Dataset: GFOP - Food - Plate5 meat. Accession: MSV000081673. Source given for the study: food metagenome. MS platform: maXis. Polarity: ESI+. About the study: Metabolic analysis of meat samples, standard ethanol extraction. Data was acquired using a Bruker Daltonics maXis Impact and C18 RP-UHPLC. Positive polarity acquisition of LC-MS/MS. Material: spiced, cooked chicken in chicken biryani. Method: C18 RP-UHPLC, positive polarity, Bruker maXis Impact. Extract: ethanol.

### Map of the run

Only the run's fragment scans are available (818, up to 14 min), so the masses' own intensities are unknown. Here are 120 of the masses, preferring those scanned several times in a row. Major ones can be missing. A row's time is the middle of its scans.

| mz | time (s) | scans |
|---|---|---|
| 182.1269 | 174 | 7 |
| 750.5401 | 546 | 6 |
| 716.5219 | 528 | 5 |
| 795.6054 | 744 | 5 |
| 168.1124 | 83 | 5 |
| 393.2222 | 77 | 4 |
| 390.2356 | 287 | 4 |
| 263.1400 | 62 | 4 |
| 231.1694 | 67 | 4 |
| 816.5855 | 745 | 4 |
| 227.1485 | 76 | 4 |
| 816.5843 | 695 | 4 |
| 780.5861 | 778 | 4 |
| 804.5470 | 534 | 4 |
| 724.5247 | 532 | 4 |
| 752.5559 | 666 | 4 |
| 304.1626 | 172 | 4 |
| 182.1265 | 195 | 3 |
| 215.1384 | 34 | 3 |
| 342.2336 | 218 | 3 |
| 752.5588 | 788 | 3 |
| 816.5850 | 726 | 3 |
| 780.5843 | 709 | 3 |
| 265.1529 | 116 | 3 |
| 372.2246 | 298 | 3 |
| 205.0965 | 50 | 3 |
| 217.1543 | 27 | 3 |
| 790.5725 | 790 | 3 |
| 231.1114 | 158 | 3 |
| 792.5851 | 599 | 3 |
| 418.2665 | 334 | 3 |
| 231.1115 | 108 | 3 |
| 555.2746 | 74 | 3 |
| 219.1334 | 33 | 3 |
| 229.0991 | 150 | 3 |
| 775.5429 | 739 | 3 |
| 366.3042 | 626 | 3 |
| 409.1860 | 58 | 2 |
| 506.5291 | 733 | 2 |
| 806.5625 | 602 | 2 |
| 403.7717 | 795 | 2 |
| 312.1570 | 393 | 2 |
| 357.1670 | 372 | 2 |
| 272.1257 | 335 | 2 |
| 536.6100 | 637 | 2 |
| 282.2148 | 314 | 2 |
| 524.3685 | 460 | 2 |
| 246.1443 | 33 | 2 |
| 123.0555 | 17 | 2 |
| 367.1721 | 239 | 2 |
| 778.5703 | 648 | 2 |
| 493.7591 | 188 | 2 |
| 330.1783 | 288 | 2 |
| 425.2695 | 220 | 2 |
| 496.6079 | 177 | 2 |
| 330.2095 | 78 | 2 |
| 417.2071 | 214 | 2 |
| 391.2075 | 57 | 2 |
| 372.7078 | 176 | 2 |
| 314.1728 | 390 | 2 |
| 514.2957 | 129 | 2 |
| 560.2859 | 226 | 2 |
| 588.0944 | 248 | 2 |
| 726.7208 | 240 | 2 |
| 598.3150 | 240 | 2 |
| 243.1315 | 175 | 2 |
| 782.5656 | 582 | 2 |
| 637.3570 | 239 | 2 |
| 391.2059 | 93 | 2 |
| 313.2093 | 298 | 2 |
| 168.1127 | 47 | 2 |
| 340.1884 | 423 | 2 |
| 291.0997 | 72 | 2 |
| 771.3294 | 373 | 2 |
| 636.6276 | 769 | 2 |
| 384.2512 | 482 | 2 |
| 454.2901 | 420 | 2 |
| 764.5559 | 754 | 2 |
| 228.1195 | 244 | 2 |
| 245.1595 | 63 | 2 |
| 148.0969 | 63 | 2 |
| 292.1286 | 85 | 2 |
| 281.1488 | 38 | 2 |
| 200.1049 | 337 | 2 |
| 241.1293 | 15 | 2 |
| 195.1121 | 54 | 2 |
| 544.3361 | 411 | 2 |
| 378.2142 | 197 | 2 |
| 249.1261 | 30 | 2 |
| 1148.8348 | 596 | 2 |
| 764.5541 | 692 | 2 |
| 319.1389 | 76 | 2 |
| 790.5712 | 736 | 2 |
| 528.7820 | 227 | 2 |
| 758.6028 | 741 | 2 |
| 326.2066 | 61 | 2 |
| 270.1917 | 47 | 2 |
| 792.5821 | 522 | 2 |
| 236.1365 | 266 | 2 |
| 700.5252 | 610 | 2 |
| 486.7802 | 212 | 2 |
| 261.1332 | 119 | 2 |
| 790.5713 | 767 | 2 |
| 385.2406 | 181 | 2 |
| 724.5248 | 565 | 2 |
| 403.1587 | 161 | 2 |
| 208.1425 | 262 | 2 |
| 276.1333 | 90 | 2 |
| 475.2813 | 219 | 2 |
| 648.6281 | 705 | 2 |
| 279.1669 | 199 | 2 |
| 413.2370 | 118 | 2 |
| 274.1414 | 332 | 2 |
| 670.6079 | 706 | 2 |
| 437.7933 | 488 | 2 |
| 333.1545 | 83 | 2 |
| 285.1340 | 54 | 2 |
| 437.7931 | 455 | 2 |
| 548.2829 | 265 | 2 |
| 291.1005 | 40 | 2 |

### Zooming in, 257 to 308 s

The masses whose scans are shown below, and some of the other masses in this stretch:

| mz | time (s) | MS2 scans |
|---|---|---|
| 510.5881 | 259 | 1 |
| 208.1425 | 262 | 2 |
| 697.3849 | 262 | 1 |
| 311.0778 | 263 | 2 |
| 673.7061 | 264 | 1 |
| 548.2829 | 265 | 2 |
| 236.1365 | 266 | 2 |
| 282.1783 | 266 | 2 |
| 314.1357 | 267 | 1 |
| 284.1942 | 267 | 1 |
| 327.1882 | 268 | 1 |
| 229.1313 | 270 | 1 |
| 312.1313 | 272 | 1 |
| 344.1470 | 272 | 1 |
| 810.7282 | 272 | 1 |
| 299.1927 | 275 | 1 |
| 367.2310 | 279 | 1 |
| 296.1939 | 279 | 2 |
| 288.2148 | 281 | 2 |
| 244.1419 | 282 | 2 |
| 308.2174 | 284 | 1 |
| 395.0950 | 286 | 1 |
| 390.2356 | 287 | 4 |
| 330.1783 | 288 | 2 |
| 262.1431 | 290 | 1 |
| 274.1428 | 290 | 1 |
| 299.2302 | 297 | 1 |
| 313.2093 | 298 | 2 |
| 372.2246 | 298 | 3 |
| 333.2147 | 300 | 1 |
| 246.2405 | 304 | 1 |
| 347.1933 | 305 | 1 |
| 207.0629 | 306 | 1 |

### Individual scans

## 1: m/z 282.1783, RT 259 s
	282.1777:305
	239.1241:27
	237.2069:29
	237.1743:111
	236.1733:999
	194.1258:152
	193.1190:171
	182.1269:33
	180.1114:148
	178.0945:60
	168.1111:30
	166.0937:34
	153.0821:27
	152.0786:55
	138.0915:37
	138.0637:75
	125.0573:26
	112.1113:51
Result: Neutral losses: CH2O2 to 236.1733. Fragments with one fitting formula: 112.1113 C7H14N+. Formula candidates: C14H24N3O3+, score 0.36.

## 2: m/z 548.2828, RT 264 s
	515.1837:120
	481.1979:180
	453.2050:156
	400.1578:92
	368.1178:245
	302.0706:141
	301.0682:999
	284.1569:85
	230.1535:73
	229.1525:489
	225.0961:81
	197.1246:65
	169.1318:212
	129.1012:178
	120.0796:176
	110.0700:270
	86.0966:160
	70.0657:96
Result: Fragments with one fitting formula: 86.0966 C5H12N+, 70.0657 C4H8N+. Often a marker: 86.0966 (leucine or isoleucine immonium); isomers are possible.

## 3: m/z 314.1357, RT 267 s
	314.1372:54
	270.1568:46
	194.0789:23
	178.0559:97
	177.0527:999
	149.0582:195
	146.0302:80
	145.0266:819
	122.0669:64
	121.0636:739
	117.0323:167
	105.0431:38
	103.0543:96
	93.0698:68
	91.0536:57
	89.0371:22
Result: [M+H]+, C18H19NO4, COc1cc(C=CC(=O)NCCc2ccc(O)cc2)ccc1O, feruloyltyramine [level 2]. (Benzenoids / Phenols).
Assigned peaks:
89.0371 C7H5+
91.0536 C7H7+ benzyl/tropylium
93.0698 C7H9+
103.0543 C8H7+
117.0323 C8H5O+
121.0636 C8H9O+
145.0266 C9H5O2+
149.0582 C9H9O2+
177.0527 C10H9O3+ feruloyl acylium
194.0789 C10H12NO3+
314.1372 precursor

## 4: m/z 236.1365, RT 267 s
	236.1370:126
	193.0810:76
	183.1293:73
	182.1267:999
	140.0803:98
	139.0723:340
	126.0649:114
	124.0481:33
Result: Formula candidates: C12H18N3O2+, score 0.21.

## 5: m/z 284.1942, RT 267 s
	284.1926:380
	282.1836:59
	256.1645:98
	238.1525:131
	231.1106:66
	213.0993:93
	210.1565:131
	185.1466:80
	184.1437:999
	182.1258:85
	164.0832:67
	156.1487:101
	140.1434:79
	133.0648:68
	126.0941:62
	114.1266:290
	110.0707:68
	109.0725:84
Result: Neutral losses: C2H6O to 238.1525. Fragments with one fitting formula: 140.1434 C9H18N+, 114.1266 C7H16N+. Formula candidates: C14H26N3O3+, score 0.10.

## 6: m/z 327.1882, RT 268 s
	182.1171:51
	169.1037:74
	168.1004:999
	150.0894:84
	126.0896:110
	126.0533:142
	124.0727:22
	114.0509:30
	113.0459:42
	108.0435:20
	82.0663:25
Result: Best ion formula, uncertain: C16H27N2O5+.
Assigned peaks:
126.0533 C6H8NO2+
126.0896 C7H12NO+
150.0894 C9H12NO+
168.1004 C9H14NO2+
182.1171 C10H16NO2+

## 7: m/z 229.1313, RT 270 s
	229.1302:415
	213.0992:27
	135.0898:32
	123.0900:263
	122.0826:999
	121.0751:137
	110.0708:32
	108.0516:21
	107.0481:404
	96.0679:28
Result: Likely formula C14H16N2O ([M+H]+, ion C14H17N2O+).
Assigned peaks:
107.0481 C7H7O+
121.0751 C7H9N2+
123.0900 C7H11N2+
229.1302 precursor

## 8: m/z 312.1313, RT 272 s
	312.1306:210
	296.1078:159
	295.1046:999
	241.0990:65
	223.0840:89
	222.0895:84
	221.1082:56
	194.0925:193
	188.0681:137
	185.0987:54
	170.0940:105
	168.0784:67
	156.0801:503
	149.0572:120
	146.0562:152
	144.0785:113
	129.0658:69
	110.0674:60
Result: Ion formula C17H18N3O3+; adduct and structure open.
Assigned peaks:
129.0658 C5H9N2O2+
146.0562 C4H8N3O3+
156.0801 C11H10N+
194.0925 C9H12N3O2+
222.0895 C15H12NO+
223.0840 C14H11N2O+
295.1046 C17H15N2O3+
312.1306 precursor

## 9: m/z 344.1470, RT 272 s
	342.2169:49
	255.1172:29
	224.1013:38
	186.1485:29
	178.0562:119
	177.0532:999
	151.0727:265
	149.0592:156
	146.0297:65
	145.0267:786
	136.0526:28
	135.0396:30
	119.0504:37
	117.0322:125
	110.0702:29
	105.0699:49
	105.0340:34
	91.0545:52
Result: Level 3: C19H21NO5 | [M+H]+ | n-feruloyl-3-methoxytyramine or isomer | COc1cc(C=CC(O)=NCCc2ccc(O)c(OC)c2)ccc1O.
Assigned peaks:
117.0322 C8H5O+
145.0267 C9H5O2+
149.0592 C9H9O2+
177.0532 C10H9O3+

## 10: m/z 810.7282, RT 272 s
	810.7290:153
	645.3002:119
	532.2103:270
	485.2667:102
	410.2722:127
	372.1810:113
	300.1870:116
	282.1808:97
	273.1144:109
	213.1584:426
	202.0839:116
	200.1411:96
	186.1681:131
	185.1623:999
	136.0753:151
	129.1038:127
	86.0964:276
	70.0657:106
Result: Fragments with one fitting formula: 86.0964 C5H12N+, 70.0657 C4H8N+. Often a marker: 86.0964 (leucine or isoleucine immonium); isomers are possible.

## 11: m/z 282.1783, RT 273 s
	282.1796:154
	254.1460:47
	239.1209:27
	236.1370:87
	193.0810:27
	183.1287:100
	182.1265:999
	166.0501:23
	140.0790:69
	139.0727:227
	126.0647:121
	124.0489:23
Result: Formula candidates: C14H24N3O3+, score 0.18.

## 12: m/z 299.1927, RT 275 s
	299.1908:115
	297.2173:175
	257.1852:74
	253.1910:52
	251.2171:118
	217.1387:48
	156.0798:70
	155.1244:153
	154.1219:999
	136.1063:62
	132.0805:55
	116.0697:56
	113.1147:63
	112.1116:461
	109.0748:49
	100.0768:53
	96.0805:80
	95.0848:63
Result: Fragments with one fitting formula: 116.0697 C5H10NO2+, 112.1116 C7H14N+, 96.0805 C6H10N+, 95.0848 C7H11+. Formula candidates: C15H27N2O4+, score 0.38.

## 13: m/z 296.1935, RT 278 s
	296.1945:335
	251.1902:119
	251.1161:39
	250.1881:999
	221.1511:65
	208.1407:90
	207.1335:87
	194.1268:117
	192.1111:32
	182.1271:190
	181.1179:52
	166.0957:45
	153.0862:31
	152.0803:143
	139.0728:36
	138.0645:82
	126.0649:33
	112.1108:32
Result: Likely formula C15H25N3O3 ([M+H]+, ion C15H26N3O3+).

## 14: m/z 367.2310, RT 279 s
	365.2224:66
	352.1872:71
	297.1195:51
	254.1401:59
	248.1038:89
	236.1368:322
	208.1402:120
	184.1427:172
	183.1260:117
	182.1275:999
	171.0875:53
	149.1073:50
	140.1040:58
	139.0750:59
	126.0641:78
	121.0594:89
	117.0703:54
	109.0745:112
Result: Fragments with one fitting formula: 117.0703 C9H9+. Formula candidates: C18H31N4O4+, score 0.14.

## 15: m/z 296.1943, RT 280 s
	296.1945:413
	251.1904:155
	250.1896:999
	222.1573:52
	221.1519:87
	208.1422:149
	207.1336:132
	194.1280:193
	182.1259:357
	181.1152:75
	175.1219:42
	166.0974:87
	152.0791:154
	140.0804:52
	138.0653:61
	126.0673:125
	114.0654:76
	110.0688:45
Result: Likely formula C15H25N3O3 ([M+H]+, ion C15H26N3O3+).
Assigned peaks:
114.0654 C4H8N3O+
138.0653 C6H8N3O+
140.0804 C6H10N3O+
166.0974 C8H12N3O+
175.1219 C11H15N2+
194.1280 C10H16N3O+
208.1422 C11H18N3O+
221.1519 C14H21O2+
250.1896 C14H24N3O+
296.1945 precursor

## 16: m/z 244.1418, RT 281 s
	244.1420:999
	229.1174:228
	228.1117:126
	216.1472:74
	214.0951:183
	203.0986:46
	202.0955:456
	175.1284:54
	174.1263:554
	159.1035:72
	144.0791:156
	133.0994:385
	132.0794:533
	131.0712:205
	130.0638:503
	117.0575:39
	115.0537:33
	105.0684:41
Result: Likely formula C14H17N3O ([M+H]+, ion C14H18N3O+).
Assigned peaks:
105.0684 C8H9+
115.0537 C9H7+
130.0638 C9H8N+
132.0794 C9H10N+
133.0994 C10H13+
144.0791 C10H10N+
174.1263 C12H16N+
202.0955 C11H12N3O+
214.0951 C12H12N3O+
216.1472 C13H18N3+
228.1117 C13H14N3O+
244.1420 precursor
Chance of each structure for C14H17N3O [M+H]+:
CC(C)c1ccc(C=C2C(=O)N=C(N)N2C)cc1 0.15
other 0.85

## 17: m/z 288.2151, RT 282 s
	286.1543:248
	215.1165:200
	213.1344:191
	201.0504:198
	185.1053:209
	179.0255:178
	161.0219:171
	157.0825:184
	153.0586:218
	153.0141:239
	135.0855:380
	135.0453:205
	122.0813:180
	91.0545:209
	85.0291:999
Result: Ion formula C15H30NO4+; adduct and structure open.

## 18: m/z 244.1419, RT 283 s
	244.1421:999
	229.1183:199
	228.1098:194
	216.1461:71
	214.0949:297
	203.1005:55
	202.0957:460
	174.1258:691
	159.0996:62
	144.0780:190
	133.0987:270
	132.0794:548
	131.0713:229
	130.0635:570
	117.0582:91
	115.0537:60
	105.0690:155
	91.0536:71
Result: Likely formula C14H17N3O ([M+H]+, ion C14H18N3O+).
Assigned peaks:
91.0536 C7H7+
105.0690 C8H9+
115.0537 C9H7+
130.0635 C9H8N+
132.0794 C9H10N+
174.1258 C12H16N+
202.0957 C11H12N3O+
214.0949 C12H12N3O+
244.1421 precursor
Chance of each structure for C14H17N3O [M+H]+:
CC(C)c1ccc(C=C2C(=O)N=C(N)N2C)cc1 0.15
other 0.85

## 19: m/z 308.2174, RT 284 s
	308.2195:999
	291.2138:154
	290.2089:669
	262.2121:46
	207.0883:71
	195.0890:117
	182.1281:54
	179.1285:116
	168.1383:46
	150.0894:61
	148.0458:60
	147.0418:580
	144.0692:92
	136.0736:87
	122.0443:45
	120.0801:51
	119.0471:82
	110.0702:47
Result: Best ion formula, uncertain: C18H30NO3+. A better scan would help confirm this.

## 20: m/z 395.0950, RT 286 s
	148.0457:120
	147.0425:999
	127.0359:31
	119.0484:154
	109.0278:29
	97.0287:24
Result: Best ion formula, uncertain: C18H19O10+.
Assigned peaks:
119.0484 C8H7O+
147.0425 C9H7O2+

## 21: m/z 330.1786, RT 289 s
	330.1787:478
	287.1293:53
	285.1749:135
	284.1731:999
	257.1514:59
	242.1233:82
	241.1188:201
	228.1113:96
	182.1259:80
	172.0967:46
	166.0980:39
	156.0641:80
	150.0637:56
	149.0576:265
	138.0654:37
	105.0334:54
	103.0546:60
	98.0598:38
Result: Best ion formula, uncertain: C18H24N3O3+.
Assigned peaks:
103.0546 C8H7+
105.0334 C7H5O+
156.0641 C7H10NO3+
172.0967 C8H14NO3+
228.1113 C13H14N3O+
257.1514 C17H21O2+
284.1731 C17H22N3O+
330.1787 precursor

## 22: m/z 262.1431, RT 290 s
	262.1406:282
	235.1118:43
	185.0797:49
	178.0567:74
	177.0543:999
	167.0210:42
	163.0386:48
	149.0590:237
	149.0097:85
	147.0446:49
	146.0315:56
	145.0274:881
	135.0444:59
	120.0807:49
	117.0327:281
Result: Ion formula C15H20NO3+; adduct and structure open. Class: Cinnamic acids and derivatives.
Assigned peaks:
117.0327 C8H5O+
120.0807 C8H10N+
135.0444 C8H7O2+
145.0274 C9H5O2+
147.0446 C9H7O2+
149.0590 C9H9O2+
163.0386 C9H7O3+
177.0543 C10H9O3+
262.1406 precursor

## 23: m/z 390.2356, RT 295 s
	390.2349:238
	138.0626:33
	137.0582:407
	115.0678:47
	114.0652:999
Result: Best ion formula, uncertain: C21H32N3O4+. Another ion of the same compound would help confirm this.
Assigned peaks:
114.0652 C4H8N3O+
137.0582 C8H9O2+
390.2349 precursor

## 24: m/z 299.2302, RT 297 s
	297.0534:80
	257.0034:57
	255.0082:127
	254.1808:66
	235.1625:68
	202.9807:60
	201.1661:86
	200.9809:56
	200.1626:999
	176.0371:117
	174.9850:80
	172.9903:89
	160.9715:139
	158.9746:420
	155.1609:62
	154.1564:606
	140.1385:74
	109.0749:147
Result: Best ion formula, uncertain: C16H31N2O3+. Much of the strong signal is not assigned to this ion.

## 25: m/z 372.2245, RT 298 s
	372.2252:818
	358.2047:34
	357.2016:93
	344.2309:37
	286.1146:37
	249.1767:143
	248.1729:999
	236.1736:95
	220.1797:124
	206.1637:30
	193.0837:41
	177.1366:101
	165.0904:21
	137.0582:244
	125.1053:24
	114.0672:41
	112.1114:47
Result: Likely formula C21H29N3O3 ([M+H]+, ion C21H30N3O3+). A better scan would help confirm this.
Assigned peaks:
112.1114 C7H14N+
137.0582 C8H9O2+
177.1366 C11H17N2+
220.1797 C13H22N3+
236.1736 C13H22N3O+
248.1729 C14H22N3O+
372.2252 precursor

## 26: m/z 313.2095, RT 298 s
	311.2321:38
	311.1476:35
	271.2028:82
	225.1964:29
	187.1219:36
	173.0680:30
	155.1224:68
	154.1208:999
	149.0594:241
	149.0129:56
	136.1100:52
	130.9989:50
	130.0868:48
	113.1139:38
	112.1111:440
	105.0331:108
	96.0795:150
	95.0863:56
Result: Likely formula C16H28N2O4 ([M+H]+, ion C16H29N2O4+). Class: Carboxylic acids and derivatives.
Assigned peaks:
95.0863 C7H11+
96.0795 C6H10N+
105.0331 C7H5O+
112.1111 C7H14N+
130.0868 C6H12NO2+
149.0594 C9H9O2+
154.1208 C9H16NO+

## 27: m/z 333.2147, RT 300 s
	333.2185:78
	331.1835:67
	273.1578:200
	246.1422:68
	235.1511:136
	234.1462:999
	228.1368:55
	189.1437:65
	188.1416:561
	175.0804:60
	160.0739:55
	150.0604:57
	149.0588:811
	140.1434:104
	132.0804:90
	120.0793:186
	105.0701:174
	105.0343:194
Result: Formula candidates: C19H29N2O3+, score 0.73. The first would be C19H28N2O3 as [M+H]+. Under C19H29N2O3+: peaks explained: 273.1578 C16H21N2O2+, 234.1462 C14H20NO2+, 228.1368 C15H18NO+, 188.1416 C13H18N+, 160.0739 C10H10NO+, 149.0588 C9H9O2+, 140.1434 C9H18N+, 132.0804 C9H10N+, 120.0793 C8H10N+, 105.0701 C8H9+.

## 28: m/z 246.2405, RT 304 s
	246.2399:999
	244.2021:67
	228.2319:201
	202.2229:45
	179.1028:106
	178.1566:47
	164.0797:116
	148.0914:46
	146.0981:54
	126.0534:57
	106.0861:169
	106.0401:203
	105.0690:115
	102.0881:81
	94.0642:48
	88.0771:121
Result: Ion formula C14H32NO2+; adduct and structure open. A better scan would help confirm this.

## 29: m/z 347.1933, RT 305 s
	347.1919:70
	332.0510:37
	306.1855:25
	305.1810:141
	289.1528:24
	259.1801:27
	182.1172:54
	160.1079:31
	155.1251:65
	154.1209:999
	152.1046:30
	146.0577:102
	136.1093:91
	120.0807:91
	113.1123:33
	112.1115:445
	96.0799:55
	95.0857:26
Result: Likely formula C19H26N2O4 ([M+H]+, ion C19H27N2O4+).
Assigned peaks:
96.0799 C6H10N+
112.1115 C7H14N+
120.0807 C8H10N+
154.1209 C9H16NO+
182.1172 C10H16NO2+
347.1919 precursor

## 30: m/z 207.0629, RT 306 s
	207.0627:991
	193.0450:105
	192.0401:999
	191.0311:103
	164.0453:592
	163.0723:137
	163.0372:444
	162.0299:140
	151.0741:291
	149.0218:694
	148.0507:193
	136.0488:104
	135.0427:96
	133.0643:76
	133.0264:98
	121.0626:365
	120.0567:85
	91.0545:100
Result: Likely Citropten, COc1cc(OC)c2ccc(=O)oc2c1 (C11H10O4, [M+H]+). Class: Coumarins and derivatives.
Assigned peaks:
91.0545 C7H7+
133.0643 C9H9O+
135.0427 C8H7O2+
149.0218 C8H5O3+
151.0741 C9H11O2+
163.0372 C9H7O3+
207.0627 precursor
Chance of each structure for C11H10O4 [M+H]+:
Citropten, COc1cc(OC)c2ccc(=O)oc2c1 0.82
other 0.18

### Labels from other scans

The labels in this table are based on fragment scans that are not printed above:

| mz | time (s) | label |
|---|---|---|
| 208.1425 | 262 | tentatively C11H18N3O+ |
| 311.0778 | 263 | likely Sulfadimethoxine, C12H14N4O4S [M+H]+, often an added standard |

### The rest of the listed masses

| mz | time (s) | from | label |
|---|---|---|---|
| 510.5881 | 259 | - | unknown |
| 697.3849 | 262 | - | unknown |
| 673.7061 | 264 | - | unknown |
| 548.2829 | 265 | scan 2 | unknown |
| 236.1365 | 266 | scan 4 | unknown |
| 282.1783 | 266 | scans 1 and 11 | unknown |
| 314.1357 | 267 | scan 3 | putatively feruloyltyramine, C18H19NO4 [M+H]+ |
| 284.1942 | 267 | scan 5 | unknown |
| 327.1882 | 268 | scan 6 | tentatively C16H27N2O5+ |
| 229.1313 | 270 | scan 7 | probably C14H16N2O [M+H]+ |
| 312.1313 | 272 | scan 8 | C17H18N3O3+ |
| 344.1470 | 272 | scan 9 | tentatively n-feruloyl-3-methoxytyramine or an isomer, C19H21NO5 [M+H]+ |
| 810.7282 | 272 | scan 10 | unknown |
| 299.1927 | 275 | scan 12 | unknown |
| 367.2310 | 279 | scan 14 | unknown |
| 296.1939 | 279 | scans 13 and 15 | probably C15H25N3O3 [M+H]+ |
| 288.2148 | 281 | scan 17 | probably C15H30NO4+ |
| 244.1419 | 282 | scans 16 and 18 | probably C14H17N3O [M+H]+ |
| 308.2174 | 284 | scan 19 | tentatively C18H30NO3+ |
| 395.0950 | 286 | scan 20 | tentatively C18H19O10+ |
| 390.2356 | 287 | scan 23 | tentatively C21H32N3O4+ |
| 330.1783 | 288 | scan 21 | tentatively C18H24N3O3+ |
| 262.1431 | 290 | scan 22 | C15H20NO3+ |
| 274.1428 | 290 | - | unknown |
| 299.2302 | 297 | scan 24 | tentatively C16H31N2O3+ (the spectrum may be mixed) |
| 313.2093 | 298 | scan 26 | probably C16H28N2O4 [M+H]+ |
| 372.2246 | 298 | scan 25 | probably C21H29N3O3 [M+H]+ |
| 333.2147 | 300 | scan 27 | unknown |
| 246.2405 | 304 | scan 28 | probably C14H32NO2+ |
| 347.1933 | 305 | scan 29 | probably C19H26N2O4 [M+H]+ |
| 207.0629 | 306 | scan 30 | likely Citropten, C11H10O4 [M+H]+ |